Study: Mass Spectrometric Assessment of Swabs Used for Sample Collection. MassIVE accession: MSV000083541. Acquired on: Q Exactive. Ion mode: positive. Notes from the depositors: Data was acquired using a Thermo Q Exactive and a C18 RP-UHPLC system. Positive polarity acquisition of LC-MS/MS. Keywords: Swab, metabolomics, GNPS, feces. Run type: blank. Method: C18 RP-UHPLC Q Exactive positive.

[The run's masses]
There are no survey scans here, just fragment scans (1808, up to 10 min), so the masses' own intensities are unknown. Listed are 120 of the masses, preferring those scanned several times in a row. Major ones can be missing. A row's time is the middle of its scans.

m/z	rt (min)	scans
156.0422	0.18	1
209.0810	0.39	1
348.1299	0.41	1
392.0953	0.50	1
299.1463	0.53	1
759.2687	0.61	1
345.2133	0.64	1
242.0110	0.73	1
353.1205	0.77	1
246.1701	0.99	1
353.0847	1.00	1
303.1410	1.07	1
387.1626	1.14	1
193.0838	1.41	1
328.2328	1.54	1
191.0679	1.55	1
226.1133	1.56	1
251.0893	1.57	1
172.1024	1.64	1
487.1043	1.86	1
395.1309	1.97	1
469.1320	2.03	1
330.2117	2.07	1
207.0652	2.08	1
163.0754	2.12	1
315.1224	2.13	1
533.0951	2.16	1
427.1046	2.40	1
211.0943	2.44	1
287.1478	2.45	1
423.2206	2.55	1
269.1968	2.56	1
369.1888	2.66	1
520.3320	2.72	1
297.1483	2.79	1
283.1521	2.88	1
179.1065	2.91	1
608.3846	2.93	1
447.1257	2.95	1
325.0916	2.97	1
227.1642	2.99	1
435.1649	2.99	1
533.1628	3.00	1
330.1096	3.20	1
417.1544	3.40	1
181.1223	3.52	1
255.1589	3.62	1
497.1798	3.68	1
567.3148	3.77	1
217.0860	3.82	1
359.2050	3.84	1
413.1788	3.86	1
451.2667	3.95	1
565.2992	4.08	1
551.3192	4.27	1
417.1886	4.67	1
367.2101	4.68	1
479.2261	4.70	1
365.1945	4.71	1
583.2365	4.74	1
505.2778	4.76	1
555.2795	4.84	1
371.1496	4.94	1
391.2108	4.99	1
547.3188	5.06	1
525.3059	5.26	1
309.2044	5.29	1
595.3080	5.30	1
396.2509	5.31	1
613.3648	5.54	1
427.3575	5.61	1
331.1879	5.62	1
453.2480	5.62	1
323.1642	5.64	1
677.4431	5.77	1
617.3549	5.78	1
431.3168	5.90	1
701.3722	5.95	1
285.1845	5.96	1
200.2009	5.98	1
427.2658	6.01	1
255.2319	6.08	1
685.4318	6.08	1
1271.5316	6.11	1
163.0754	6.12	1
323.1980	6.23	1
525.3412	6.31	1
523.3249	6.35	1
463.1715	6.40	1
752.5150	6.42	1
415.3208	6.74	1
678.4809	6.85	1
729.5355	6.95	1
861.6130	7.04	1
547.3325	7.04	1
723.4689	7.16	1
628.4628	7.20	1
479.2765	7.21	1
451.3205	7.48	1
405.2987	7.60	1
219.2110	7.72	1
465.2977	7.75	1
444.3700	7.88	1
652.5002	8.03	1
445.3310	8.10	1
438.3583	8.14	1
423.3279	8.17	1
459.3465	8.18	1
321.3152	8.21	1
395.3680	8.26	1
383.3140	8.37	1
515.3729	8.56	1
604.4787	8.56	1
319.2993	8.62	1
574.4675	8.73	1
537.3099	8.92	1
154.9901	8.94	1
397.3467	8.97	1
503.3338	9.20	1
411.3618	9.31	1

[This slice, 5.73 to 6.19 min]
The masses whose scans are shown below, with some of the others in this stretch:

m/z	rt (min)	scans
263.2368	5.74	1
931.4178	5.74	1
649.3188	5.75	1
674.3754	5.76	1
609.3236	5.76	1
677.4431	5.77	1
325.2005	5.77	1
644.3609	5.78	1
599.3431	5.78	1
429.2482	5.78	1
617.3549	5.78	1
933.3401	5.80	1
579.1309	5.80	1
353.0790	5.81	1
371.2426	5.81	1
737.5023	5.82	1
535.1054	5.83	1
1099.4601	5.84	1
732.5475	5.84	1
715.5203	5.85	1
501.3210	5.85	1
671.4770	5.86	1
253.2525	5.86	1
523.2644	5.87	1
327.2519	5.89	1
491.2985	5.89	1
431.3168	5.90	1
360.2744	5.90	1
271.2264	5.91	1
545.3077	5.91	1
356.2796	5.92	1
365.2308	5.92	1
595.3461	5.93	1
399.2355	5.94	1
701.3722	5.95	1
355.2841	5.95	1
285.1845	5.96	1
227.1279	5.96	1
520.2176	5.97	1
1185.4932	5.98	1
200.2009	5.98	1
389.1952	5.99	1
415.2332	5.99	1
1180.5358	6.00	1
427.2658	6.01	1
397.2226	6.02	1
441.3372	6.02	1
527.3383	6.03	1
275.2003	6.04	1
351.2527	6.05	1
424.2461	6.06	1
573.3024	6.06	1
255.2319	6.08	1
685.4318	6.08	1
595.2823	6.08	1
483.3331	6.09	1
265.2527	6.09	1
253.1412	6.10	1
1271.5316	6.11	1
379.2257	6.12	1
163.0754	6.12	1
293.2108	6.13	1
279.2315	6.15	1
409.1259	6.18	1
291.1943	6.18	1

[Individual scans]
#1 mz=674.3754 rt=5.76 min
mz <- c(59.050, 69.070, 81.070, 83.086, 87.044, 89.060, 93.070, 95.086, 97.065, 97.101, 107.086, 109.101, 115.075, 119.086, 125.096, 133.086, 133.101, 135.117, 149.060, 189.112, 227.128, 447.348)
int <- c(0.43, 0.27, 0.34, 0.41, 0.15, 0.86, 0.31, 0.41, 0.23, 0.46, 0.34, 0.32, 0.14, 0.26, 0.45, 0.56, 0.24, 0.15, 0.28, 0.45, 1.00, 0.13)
Tentative composition C33H56NO13+. This spectrum alone may not be enough to confirm it.
Assigned peaks: 59.050 C3H7O+; 69.070 C5H9+; 81.070 C6H9+; 83.086 C6H11+; 87.044 C4H7O2+; 89.060 C4H9O2+; 93.070 C7H9+; 95.086 C7H11+; 97.065 C6H9O+; 97.101 C7H13+; 107.086 C8H11+; 109.101 C8H13+; 115.075 C6H11O2+; 119.086 C9H11+; 133.086 C6H13O3+; 133.101 C10H13+; 135.117 C10H15+; 149.060 C9H9O2+; 189.112 C9H17O4+; 227.128 C12H19O4+; 447.348 C28H47O4+

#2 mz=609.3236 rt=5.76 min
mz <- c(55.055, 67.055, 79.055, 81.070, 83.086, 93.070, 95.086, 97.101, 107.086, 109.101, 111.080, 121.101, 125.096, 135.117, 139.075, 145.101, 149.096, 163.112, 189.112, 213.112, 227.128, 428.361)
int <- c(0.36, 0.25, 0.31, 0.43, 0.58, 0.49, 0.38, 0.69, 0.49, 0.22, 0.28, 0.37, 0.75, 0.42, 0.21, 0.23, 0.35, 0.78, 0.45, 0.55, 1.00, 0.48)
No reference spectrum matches. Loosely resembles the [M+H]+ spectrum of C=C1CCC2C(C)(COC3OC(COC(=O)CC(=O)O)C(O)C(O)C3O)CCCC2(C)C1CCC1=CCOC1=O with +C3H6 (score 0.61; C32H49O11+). Ranked ion formulas (unconfirmed): C30H50NaO11+, score 0.26. Low-mass fragments fit 163.112 C11H15O+, 149.096 C10H13O+, 145.101 C11H13+, 135.117 C10H15+, 111.080 C7H11O+, 109.101 C8H13+, 107.086 C8H11+, 97.101 C7H13+, 95.086 C7H11+, 93.070 C7H9+, 83.086 C6H11+, 81.070 C6H9+, 79.055 C6H7+, 67.055 C5H7+, 55.055 C4H7+.

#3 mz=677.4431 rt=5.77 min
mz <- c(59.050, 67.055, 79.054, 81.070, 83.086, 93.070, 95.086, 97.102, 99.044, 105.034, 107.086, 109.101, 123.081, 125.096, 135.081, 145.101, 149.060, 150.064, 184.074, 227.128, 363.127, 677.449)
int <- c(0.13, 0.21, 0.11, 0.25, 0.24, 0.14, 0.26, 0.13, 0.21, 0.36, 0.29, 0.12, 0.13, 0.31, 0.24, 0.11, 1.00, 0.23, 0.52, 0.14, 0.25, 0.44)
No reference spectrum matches. No formula scored well. Low-mass fragments fit 145.101 C11H13+, 135.081 C9H11O+, 123.081 C8H11O+, 109.101 C8H13+, 107.086 C8H11+, 99.044 C5H7O2+, 97.102 C7H13+, 95.086 C7H11+, 93.070 C7H9+, 83.086 C6H11+, 81.070 C6H9+, 79.054 C6H7+, 67.055 C5H7+, 59.050 C3H7O+.

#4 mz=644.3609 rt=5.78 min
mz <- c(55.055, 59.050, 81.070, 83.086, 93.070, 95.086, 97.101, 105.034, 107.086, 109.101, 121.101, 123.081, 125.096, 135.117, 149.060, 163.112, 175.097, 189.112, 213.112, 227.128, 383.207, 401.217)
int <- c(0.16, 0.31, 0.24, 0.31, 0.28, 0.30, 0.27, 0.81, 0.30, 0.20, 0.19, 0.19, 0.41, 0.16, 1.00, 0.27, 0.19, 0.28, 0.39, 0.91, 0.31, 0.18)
Tentative composition C32H54NO12+.
Assigned peaks: 55.055 C4H7+; 59.050 C3H7O+; 81.070 C6H9+; 83.086 C6H11+; 93.070 C7H9+; 95.086 C7H11+; 97.101 C7H13+; 105.034 C7H5O+; 107.086 C8H11+; 109.101 C8H13+; 123.081 C8H11O+; 135.117 C10H15+; 149.060 C9H9O2+; 163.112 C11H15O+; 175.097 C8H15O4+; 189.112 C9H17O4+; 213.112 C11H17O4+; 227.128 C12H19O4+; 383.207 C20H31O7+; 401.217 C20H33O8+

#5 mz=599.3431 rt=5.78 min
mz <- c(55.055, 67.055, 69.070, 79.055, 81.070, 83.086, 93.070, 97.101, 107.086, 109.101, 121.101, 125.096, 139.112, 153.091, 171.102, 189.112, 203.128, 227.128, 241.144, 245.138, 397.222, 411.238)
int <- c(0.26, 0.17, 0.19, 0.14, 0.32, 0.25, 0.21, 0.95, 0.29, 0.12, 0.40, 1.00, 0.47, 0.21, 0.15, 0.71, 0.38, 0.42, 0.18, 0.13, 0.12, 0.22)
Tentative composition C31H51O11+.
Assigned peaks: 55.055 C4H7+; 67.055 C5H7+; 69.070 C5H9+; 79.055 C6H7+; 81.070 C6H9+; 83.086 C6H11+; 93.070 C7H9+; 97.101 C7H13+; 107.086 C8H11+; 109.101 C8H13+; 139.112 C9H15O+; 153.091 C9H13O2+; 171.102 C9H15O3+; 189.112 C9H17O4+; 203.128 C10H19O4+; 227.128 C12H19O4+; 241.144 C13H21O4+; 245.138 C12H21O5+; 397.222 C21H33O7+; 411.238 C22H35O7+

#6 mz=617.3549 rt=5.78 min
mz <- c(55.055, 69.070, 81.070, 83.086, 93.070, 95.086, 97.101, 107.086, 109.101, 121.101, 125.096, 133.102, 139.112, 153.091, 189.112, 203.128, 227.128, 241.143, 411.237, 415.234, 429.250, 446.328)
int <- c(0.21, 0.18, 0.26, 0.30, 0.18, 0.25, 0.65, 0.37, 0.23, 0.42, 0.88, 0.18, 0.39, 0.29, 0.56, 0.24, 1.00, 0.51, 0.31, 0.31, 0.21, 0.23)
Tentative composition C31H53O12+.
Assigned peaks: 55.055 C4H7+; 69.070 C5H9+; 81.070 C6H9+; 83.086 C6H11+; 93.070 C7H9+; 95.086 C7H11+; 97.101 C7H13+; 107.086 C8H11+; 109.101 C8H13+; 133.102 C10H13+; 139.112 C9H15O+; 153.091 C9H13O2+; 189.112 C9H17O4+; 203.128 C10H19O4+; 227.128 C12H19O4+; 241.143 C13H21O4+; 411.237 C22H35O7+; 415.234 C21H35O8+; 429.250 C22H37O8+

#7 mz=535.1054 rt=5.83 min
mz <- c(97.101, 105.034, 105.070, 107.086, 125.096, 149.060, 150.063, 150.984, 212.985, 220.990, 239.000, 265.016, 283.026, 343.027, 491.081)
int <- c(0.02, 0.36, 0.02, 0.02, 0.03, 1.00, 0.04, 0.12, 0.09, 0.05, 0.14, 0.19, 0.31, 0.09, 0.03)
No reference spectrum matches. Ranked ion formulas (unconfirmed): C28H23O9S+, score 0.59. If right, neutral C28H22O9S, [M+H]+. Assuming C28H23O9S+: fragments: 343.027 C17H11O6S+, 283.026 C12H11O6S+, 265.016 C12H9O5S+, 239.000 C10H7O5S+, 212.985 C8H5O5S+, 149.060 C9H9O2+, 105.034 C7H5O+.

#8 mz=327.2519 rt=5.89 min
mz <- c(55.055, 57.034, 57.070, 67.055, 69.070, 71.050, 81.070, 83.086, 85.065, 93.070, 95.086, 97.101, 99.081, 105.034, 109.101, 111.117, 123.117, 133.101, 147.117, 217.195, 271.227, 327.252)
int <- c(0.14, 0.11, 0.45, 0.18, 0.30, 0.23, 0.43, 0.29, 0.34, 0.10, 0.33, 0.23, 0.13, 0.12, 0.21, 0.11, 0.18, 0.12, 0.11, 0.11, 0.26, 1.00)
A weak lead: MG 16:1;O, C19H36O5, [M+H-H2O]+.
Assigned peaks: 55.055 C4H7+; 57.034 C3H5O+; 57.070 C4H9+; 67.055 C5H7+; 69.070 C5H9+; 71.050 C4H7O+; 81.070 C6H9+; 83.086 C6H11+; 85.065 C5H9O+; 93.070 C7H9+; 95.086 C7H11+; 97.101 C7H13+; 99.081 C6H11O+; 105.034 C7H5O+; 109.101 C8H13+; 111.117 C8H15+; 123.117 C9H15+; 133.101 C10H13+; 147.117 C11H15+; 217.195 C16H25+; 271.227 C16H31O3+ (C3H4O lost); 327.252 C19H35O4+ precursor

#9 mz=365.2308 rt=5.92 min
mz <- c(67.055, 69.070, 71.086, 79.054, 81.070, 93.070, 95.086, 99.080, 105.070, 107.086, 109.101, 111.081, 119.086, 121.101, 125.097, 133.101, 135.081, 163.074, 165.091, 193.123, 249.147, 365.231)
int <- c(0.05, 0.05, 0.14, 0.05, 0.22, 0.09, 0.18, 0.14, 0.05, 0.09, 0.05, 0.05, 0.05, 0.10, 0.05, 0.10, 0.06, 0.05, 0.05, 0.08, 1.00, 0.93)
Tentative composition C19H34NaO5+. Another ion of the same compound would help confirm this.
Assigned peaks: 67.055 C5H7+; 69.070 C5H9+; 71.086 C5H11+; 79.054 C6H7+; 81.070 C6H9+; 93.070 C7H9+; 95.086 C7H11+; 99.080 C6H11O+; 105.070 C8H9+; 107.086 C8H11+; 109.101 C8H13+; 111.081 C7H11O+; 119.086 C9H11+; 133.101 C10H13+; 135.081 C9H11O+; 165.091 C10H13O2+; 193.123 C12H17O2+; 249.147 C13H22NaO3+; 365.231 C19H34NaO5+ precursor

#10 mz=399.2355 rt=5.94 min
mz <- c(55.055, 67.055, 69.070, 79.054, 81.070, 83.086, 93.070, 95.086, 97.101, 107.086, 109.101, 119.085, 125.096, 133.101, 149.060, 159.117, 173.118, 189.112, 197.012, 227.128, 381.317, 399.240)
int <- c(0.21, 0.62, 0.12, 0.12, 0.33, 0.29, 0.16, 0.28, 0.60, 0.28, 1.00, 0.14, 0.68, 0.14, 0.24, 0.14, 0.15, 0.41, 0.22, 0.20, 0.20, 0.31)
Tentative composition C21H35O7+. Possibly formed in the source.
Assigned peaks: 55.055 C4H7+; 67.055 C5H7+; 69.070 C5H9+; 79.054 C6H7+; 81.070 C6H9+; 83.086 C6H11+; 93.070 C7H9+; 95.086 C7H11+; 97.101 C7H13+; 107.086 C8H11+; 109.101 C8H13+; 119.085 C9H11+; 133.101 C10H13+; 149.060 C9H9O2+; 159.117 C12H15+; 173.118 C9H17O3+; 189.112 C9H17O4+; 227.128 C12H19O4+; 399.240 C21H35O7+ precursor

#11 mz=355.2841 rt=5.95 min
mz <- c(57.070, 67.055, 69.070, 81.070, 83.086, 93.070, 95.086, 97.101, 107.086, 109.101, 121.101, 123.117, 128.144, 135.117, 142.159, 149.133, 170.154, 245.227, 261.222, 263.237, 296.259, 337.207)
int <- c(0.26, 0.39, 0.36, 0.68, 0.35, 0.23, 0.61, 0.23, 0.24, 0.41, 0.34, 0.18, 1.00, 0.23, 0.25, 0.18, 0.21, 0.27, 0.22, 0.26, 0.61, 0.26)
The ion is C21H39O4+.
Assigned peaks: 57.070 C4H9+; 67.055 C5H7+; 69.070 C5H9+; 81.070 C6H9+; 83.086 C6H11+; 93.070 C7H9+; 95.086 C7H11+; 97.101 C7H13+; 107.086 C8H11+; 109.101 C8H13+; 123.117 C9H15+; 135.117 C10H15+; 149.133 C11H17+; 245.227 C18H29+; 261.222 C18H29O+; 263.237 C18H31O+ (C3H8O3 lost)

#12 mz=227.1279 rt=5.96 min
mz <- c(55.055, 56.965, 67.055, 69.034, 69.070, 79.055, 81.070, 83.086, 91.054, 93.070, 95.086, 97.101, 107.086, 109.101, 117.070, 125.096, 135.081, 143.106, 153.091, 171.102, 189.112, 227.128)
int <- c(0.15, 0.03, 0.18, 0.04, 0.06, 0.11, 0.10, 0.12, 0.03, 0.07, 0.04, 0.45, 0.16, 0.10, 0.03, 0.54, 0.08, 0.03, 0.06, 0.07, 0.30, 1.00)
The ion is C12H19O4+. Possibly formed in the source.
Assigned peaks: 55.055 C4H7+; 67.055 C5H7+; 69.034 C4H5O+; 69.070 C5H9+; 79.055 C6H7+; 81.070 C6H9+; 83.086 C6H11+; 91.054 C7H7+; 93.070 C7H9+; 95.086 C7H11+; 97.101 C7H13+; 107.086 C8H11+; 109.101 C8H13+; 117.070 C9H9+; 135.081 C9H11O+ (C3H8O3 lost); 143.106 C8H15O2+ (C4H4O2 lost); 153.091 C9H13O2+ (C3H6O2 lost); 171.102 C9H15O3+ (C3H4O lost); 189.112 C9H17O4+ (C3H2 lost); 227.128 C12H19O4+ precursor

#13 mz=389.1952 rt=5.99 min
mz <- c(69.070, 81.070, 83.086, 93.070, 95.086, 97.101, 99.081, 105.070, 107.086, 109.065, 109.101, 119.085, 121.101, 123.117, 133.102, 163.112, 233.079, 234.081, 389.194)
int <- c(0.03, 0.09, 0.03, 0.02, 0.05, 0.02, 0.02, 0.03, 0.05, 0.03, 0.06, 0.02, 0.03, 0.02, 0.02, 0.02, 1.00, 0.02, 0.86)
C20H30NaO6+; most likely C20H30O6 as [M+Na]+. No structure assigned.
Assigned peaks: 81.070 C6H9+; 95.086 C7H11+; 107.086 C8H11+; 109.101 C8H13+; 233.079 C11H14NaO4+; 389.194 C20H30NaO6+ precursor

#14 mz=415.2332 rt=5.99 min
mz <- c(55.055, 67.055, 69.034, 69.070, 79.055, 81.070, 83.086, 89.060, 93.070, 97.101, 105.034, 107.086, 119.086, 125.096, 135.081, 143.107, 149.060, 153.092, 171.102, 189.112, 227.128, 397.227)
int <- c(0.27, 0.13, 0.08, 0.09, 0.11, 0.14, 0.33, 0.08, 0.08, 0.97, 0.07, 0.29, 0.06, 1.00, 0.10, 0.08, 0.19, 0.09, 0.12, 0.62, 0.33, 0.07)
The ion is C21H35O8+.
Assigned peaks: 55.055 C4H7+; 67.055 C5H7+; 69.034 C4H5O+; 69.070 C5H9+; 79.055 C6H7+; 81.070 C6H9+; 83.086 C6H11+; 89.060 C4H9O2+; 93.070 C7H9+; 97.101 C7H13+; 105.034 C7H5O+; 107.086 C8H11+; 119.086 C9H11+; 135.081 C9H11O+; 143.107 C8H15O2+; 149.060 C9H9O2+; 153.092 C9H13O2+; 171.102 C9H15O3+; 189.112 C9H17O4+; 227.128 C12H19O4+

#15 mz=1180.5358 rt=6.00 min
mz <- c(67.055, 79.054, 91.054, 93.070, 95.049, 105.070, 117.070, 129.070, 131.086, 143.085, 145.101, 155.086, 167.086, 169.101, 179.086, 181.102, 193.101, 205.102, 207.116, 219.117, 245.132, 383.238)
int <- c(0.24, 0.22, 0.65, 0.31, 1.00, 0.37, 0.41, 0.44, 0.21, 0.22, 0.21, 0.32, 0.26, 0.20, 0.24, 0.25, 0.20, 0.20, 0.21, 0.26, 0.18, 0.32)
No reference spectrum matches. No formula scored well. Low-mass fragments fit 169.101 C13H13+, 155.086 C12H11+, 145.101 C11H13+, 143.085 C11H11+, 131.086 C10H11+, 129.070 C10H9+, 117.070 C9H9+, 105.070 C8H9+, 95.049 C6H7O+, 93.070 C7H9+, 91.054 C7H7+, 79.054 C6H7+, 67.055 C5H7+.

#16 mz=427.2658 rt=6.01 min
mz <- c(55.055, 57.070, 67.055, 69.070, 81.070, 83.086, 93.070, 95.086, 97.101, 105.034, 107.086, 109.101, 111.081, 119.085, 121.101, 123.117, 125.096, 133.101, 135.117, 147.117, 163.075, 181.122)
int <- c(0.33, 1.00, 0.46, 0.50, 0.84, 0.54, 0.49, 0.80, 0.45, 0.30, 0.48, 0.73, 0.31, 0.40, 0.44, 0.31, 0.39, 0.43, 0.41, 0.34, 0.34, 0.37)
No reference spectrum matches. Ranked ion formulas (unconfirmed): C21H40NaO7+, score 0.12. Low-mass fragments fit 147.117 C11H15+, 135.117 C10H15+, 133.101 C10H13+, 123.117 C9H15+, 119.085 C9H11+, 111.081 C7H11O+, 109.101 C8H13+, 107.086 C8H11+, 97.101 C7H13+, 95.086 C7H11+, 93.070 C7H9+, 83.086 C6H11+, 81.070 C6H9+, 69.070 C5H9+, 67.055 C5H7+, 57.070 C4H9+, 55.055 C4H7+.

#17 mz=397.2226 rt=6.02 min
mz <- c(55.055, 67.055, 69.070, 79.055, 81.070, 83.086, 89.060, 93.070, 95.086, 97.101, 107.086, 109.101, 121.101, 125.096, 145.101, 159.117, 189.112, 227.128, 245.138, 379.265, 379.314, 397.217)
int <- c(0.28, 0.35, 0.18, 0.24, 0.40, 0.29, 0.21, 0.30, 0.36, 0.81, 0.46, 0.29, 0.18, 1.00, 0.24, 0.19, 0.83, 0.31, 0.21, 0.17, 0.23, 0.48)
Tentative composition C21H33O7+. Another ion of the same compound would help confirm this.
Assigned peaks: 55.055 C4H7+; 67.055 C5H7+; 69.070 C5H9+; 79.055 C6H7+; 81.070 C6H9+; 83.086 C6H11+; 89.060 C4H9O2+; 93.070 C7H9+; 95.086 C7H11+; 97.101 C7H13+; 107.086 C8H11+; 109.101 C8H13+; 145.101 C11H13+; 159.117 C12H15+; 189.112 C9H17O4+; 227.128 C12H19O4+; 245.138 C12H21O5+

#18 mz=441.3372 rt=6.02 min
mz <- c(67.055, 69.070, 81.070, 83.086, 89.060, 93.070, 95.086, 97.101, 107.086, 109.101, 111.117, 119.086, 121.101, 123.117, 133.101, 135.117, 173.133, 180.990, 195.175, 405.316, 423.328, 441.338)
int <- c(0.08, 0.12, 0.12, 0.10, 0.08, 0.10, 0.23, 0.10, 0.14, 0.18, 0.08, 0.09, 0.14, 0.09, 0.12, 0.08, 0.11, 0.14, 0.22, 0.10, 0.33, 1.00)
The ion is C29H45O3+.
Assigned peaks: 67.055 C5H7+; 69.070 C5H9+; 81.070 C6H9+; 83.086 C6H11+; 93.070 C7H9+; 95.086 C7H11+; 97.101 C7H13+; 107.086 C8H11+; 109.101 C8H13+; 111.117 C8H15+; 119.086 C9H11+; 123.117 C9H15+; 133.101 C10H13+; 135.117 C10H15+; 173.133 C13H17+; 195.175 C13H23O+; 405.316 C29H41O+ (2 H2O lost); 441.338 C29H45O3+ precursor

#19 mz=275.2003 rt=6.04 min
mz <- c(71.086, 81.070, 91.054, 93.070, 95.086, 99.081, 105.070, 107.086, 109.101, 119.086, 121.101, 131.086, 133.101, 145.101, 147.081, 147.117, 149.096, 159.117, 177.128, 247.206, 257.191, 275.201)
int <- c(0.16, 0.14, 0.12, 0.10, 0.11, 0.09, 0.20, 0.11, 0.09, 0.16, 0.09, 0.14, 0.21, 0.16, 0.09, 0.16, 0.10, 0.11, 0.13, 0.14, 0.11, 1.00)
The ion is C18H27O2+.
Assigned peaks: 71.086 C5H11+; 81.070 C6H9+; 91.054 C7H7+; 93.070 C7H9+; 95.086 C7H11+; 99.081 C6H11O+; 105.070 C8H9+; 107.086 C8H11+; 109.101 C8H13+; 119.086 C9H11+; 131.086 C10H11+; 133.101 C10H13+; 145.101 C11H13+; 147.081 C10H11O+; 147.117 C11H15+; 149.096 C10H13O+; 159.117 C12H15+; 177.128 C12H17O+ (C6H10O lost); 247.206 C17H27O+ (CO lost); 257.191 C18H25O+ (H2O lost); 275.201 C18H27O2+ precursor

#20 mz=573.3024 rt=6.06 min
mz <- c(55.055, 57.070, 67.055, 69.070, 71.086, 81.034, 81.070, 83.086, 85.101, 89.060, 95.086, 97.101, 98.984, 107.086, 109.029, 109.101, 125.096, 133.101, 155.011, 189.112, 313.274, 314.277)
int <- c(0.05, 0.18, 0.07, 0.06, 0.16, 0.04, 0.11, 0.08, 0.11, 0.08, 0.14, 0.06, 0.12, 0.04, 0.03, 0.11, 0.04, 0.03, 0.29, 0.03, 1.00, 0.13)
Likely the lipid LPI 16:0 (C25H49O12P, [M+H]+).
Assigned peaks: 55.055 C4H7+; 57.070 C4H9+; 67.055 C5H7+; 69.070 C5H9+; 71.086 C5H11+; 81.070 C6H9+; 83.086 C6H11+; 85.101 C6H13+; 89.060 C4H9O2+; 95.086 C7H11+; 97.101 C7H13+; 98.984 H4O4P+; 109.101 C8H13+; 155.011 C3H8O5P+; 313.274 C19H37O3+

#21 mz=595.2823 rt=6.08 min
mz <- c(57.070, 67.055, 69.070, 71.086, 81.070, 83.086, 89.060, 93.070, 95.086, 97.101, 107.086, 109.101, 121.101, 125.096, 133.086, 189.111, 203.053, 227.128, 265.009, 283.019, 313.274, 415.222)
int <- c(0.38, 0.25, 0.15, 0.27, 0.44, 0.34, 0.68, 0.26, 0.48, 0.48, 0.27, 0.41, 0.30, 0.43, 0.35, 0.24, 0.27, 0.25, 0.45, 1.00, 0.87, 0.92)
Elutes with scan 20, and the two masses fit one molecule, C25H49O12P, as [M+H]+ there and [M+Na]+ here. A weak lead: LPI 16:0, C25H49O12P, [M+Na]+. Another ion of the same compound would help confirm this.
Assigned peaks: 57.070 C4H9+; 67.055 C5H7+; 69.070 C5H9+; 71.086 C5H11+; 81.070 C6H9+; 83.086 C6H11+; 89.060 C4H9O2+; 93.070 C7H9+; 95.086 C7H11+; 97.101 C7H13+; 107.086 C8H11+; 109.101 C8H13+; 133.086 C6H13O3+; 189.111 C9H17O4+; 203.053 C6H12NaO6+; 227.128 C12H19O4+; 265.009 C6H11NaO8P+; 283.019 C6H13NaO9P+; 313.274 C19H37O3+; 415.222 C19H37NaO6P+

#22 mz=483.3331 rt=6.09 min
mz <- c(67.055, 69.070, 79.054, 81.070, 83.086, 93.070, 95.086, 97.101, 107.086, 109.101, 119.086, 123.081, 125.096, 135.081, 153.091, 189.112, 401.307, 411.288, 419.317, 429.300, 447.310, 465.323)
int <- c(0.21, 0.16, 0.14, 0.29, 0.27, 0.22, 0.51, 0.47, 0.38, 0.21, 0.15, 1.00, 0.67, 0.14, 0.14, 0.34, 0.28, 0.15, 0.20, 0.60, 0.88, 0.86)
Tentative composition C27H47O7+. A better scan would help confirm this.
Assigned peaks: 67.055 C5H7+; 69.070 C5H9+; 79.054 C6H7+; 81.070 C6H9+; 83.086 C6H11+; 93.070 C7H9+; 95.086 C7H11+; 97.101 C7H13+; 107.086 C8H11+; 109.101 C8H13+; 119.086 C9H11+; 123.081 C8H11O+; 135.081 C9H11O+; 153.091 C9H13O2+; 189.112 C9H17O4+; 419.317 C26H43O4+ (CH2O2 + H2O lost); 429.300 C27H41O4+ (3 H2O lost); 447.310 C27H43O5+ (2 H2O lost); 465.323 C27H45O6+ (H2O lost)

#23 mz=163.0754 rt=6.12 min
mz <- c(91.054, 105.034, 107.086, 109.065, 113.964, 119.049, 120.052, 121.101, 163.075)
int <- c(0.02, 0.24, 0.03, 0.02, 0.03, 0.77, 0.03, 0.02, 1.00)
The ion is C10H11O2+.
Assigned peaks: 105.034 C7H5O+ (C3H6O lost); 119.049 C8H7O+ (C2H4O lost); 163.075 C10H11O2+ precursor

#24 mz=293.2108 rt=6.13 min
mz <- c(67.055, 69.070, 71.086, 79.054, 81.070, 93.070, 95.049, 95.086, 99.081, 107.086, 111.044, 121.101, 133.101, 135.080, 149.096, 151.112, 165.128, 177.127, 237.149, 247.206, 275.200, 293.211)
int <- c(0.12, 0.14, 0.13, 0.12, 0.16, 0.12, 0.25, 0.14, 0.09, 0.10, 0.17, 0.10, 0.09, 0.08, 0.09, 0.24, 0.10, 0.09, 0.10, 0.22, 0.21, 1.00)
The ion is C18H29O3+.
Assigned peaks: 67.055 C5H7+; 69.070 C5H9+; 71.086 C5H11+; 79.054 C6H7+; 81.070 C6H9+; 93.070 C7H9+; 95.049 C6H7O+; 95.086 C7H11+; 99.081 C6H11O+; 107.086 C8H11+; 111.044 C6H7O2+; 133.101 C10H13+; 135.080 C9H11O+; 149.096 C10H13O+; 151.112 C10H15O+; 165.128 C11H17O+; 177.127 C12H17O+; 237.149 C14H21O3+ (C4H8 lost); 247.206 C17H27O+ (CH2O2 lost); 275.200 C18H27O2+ (H2O lost); 293.211 C18H29O3+ precursor

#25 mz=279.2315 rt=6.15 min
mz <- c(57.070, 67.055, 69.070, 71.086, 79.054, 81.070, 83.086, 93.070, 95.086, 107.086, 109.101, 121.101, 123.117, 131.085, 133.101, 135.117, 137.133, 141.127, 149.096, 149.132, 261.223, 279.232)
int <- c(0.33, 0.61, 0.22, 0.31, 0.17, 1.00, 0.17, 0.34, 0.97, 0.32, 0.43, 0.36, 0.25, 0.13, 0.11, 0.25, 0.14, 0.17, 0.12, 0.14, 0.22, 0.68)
The ion is C18H31O2+.
Assigned peaks: 57.070 C4H9+; 67.055 C5H7+; 69.070 C5H9+; 71.086 C5H11+; 79.054 C6H7+; 81.070 C6H9+; 83.086 C6H11+; 93.070 C7H9+; 95.086 C7H11+; 107.086 C8H11+; 109.101 C8H13+; 123.117 C9H15+; 131.085 C10H11+; 133.101 C10H13+; 135.117 C10H15+; 137.133 C10H17+; 141.127 C9H17O+; 149.096 C10H13O+; 149.132 C11H17+; 279.232 C18H31O2+ precursor

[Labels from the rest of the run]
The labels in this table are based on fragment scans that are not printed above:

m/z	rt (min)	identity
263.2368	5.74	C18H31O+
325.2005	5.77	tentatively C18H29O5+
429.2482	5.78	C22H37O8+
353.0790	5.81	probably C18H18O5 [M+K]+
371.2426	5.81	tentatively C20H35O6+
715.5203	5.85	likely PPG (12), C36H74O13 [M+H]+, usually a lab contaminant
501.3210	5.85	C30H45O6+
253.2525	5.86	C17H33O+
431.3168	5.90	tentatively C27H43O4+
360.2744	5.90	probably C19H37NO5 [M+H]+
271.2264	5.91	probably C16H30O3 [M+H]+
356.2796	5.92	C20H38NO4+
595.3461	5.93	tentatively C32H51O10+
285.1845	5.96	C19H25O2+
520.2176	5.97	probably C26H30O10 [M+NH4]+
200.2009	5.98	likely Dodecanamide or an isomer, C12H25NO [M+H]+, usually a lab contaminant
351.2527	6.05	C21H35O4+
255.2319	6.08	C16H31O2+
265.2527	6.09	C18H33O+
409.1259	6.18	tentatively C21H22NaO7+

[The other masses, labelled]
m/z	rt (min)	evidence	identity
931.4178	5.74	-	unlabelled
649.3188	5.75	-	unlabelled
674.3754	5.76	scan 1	tentatively C33H56NO13+
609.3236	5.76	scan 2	unlabelled
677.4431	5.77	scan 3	unlabelled
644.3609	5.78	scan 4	tentatively C32H54NO12+
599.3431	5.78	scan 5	tentatively C31H51O11+
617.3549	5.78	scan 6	tentatively C31H53O12+
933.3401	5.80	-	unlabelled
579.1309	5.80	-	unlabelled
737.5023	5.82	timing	probably [M+Na]+ of the molecule that gives 715.5203 (likely PPG (12)), usually a lab contaminant
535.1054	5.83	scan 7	unlabelled
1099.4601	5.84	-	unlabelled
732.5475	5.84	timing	probably [M+NH4]+ of the molecule that gives 715.5203 (likely PPG (12)), usually a lab contaminant
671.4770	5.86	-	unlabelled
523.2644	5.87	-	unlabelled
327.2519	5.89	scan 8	tentatively MG 16:1;O, C19H36O5 [M+H-H2O]+
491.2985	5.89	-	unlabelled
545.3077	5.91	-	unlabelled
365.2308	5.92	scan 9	tentatively C19H34NaO5+
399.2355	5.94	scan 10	tentatively C21H35O7+
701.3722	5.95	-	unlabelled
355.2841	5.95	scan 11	C21H39O4+
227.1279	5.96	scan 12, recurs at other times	C12H19O4+ (perhaps background, or a peak's tail)
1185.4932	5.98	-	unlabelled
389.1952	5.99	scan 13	probably C20H30O6 [M+Na]+
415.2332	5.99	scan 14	C21H35O8+
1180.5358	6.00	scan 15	unlabelled
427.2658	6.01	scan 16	unlabelled
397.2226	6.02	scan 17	tentatively C21H33O7+
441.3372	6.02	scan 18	C29H45O3+
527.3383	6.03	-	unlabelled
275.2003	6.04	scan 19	C18H27O2+
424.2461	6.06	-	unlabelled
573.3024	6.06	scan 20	likely LPI 16:0, C25H49O12P [M+H]+
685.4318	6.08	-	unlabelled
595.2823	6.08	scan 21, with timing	probably [M+Na]+ of the molecule that gives 573.3024 (likely LPI 16:0)
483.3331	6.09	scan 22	tentatively C27H47O7+
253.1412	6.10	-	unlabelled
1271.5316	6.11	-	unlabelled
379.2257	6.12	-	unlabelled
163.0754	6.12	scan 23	C10H11O2+
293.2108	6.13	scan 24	C18H29O3+
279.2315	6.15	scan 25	C18H31O2+
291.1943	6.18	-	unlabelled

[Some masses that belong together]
- At 5.85 min, 3 masses probably come from one molecule, likely PPG (12) (C36H74O13), usually a lab contaminant: 715.5203 [M+H]+, 737.5023 [M+Na]+ and 732.5475 [M+NH4]+.
- At 6.06 min, 2 masses probably come from one molecule, likely LPI 16:0 (C25H49O12P): 573.3024 [M+H]+ and 595.2823 [M+Na]+.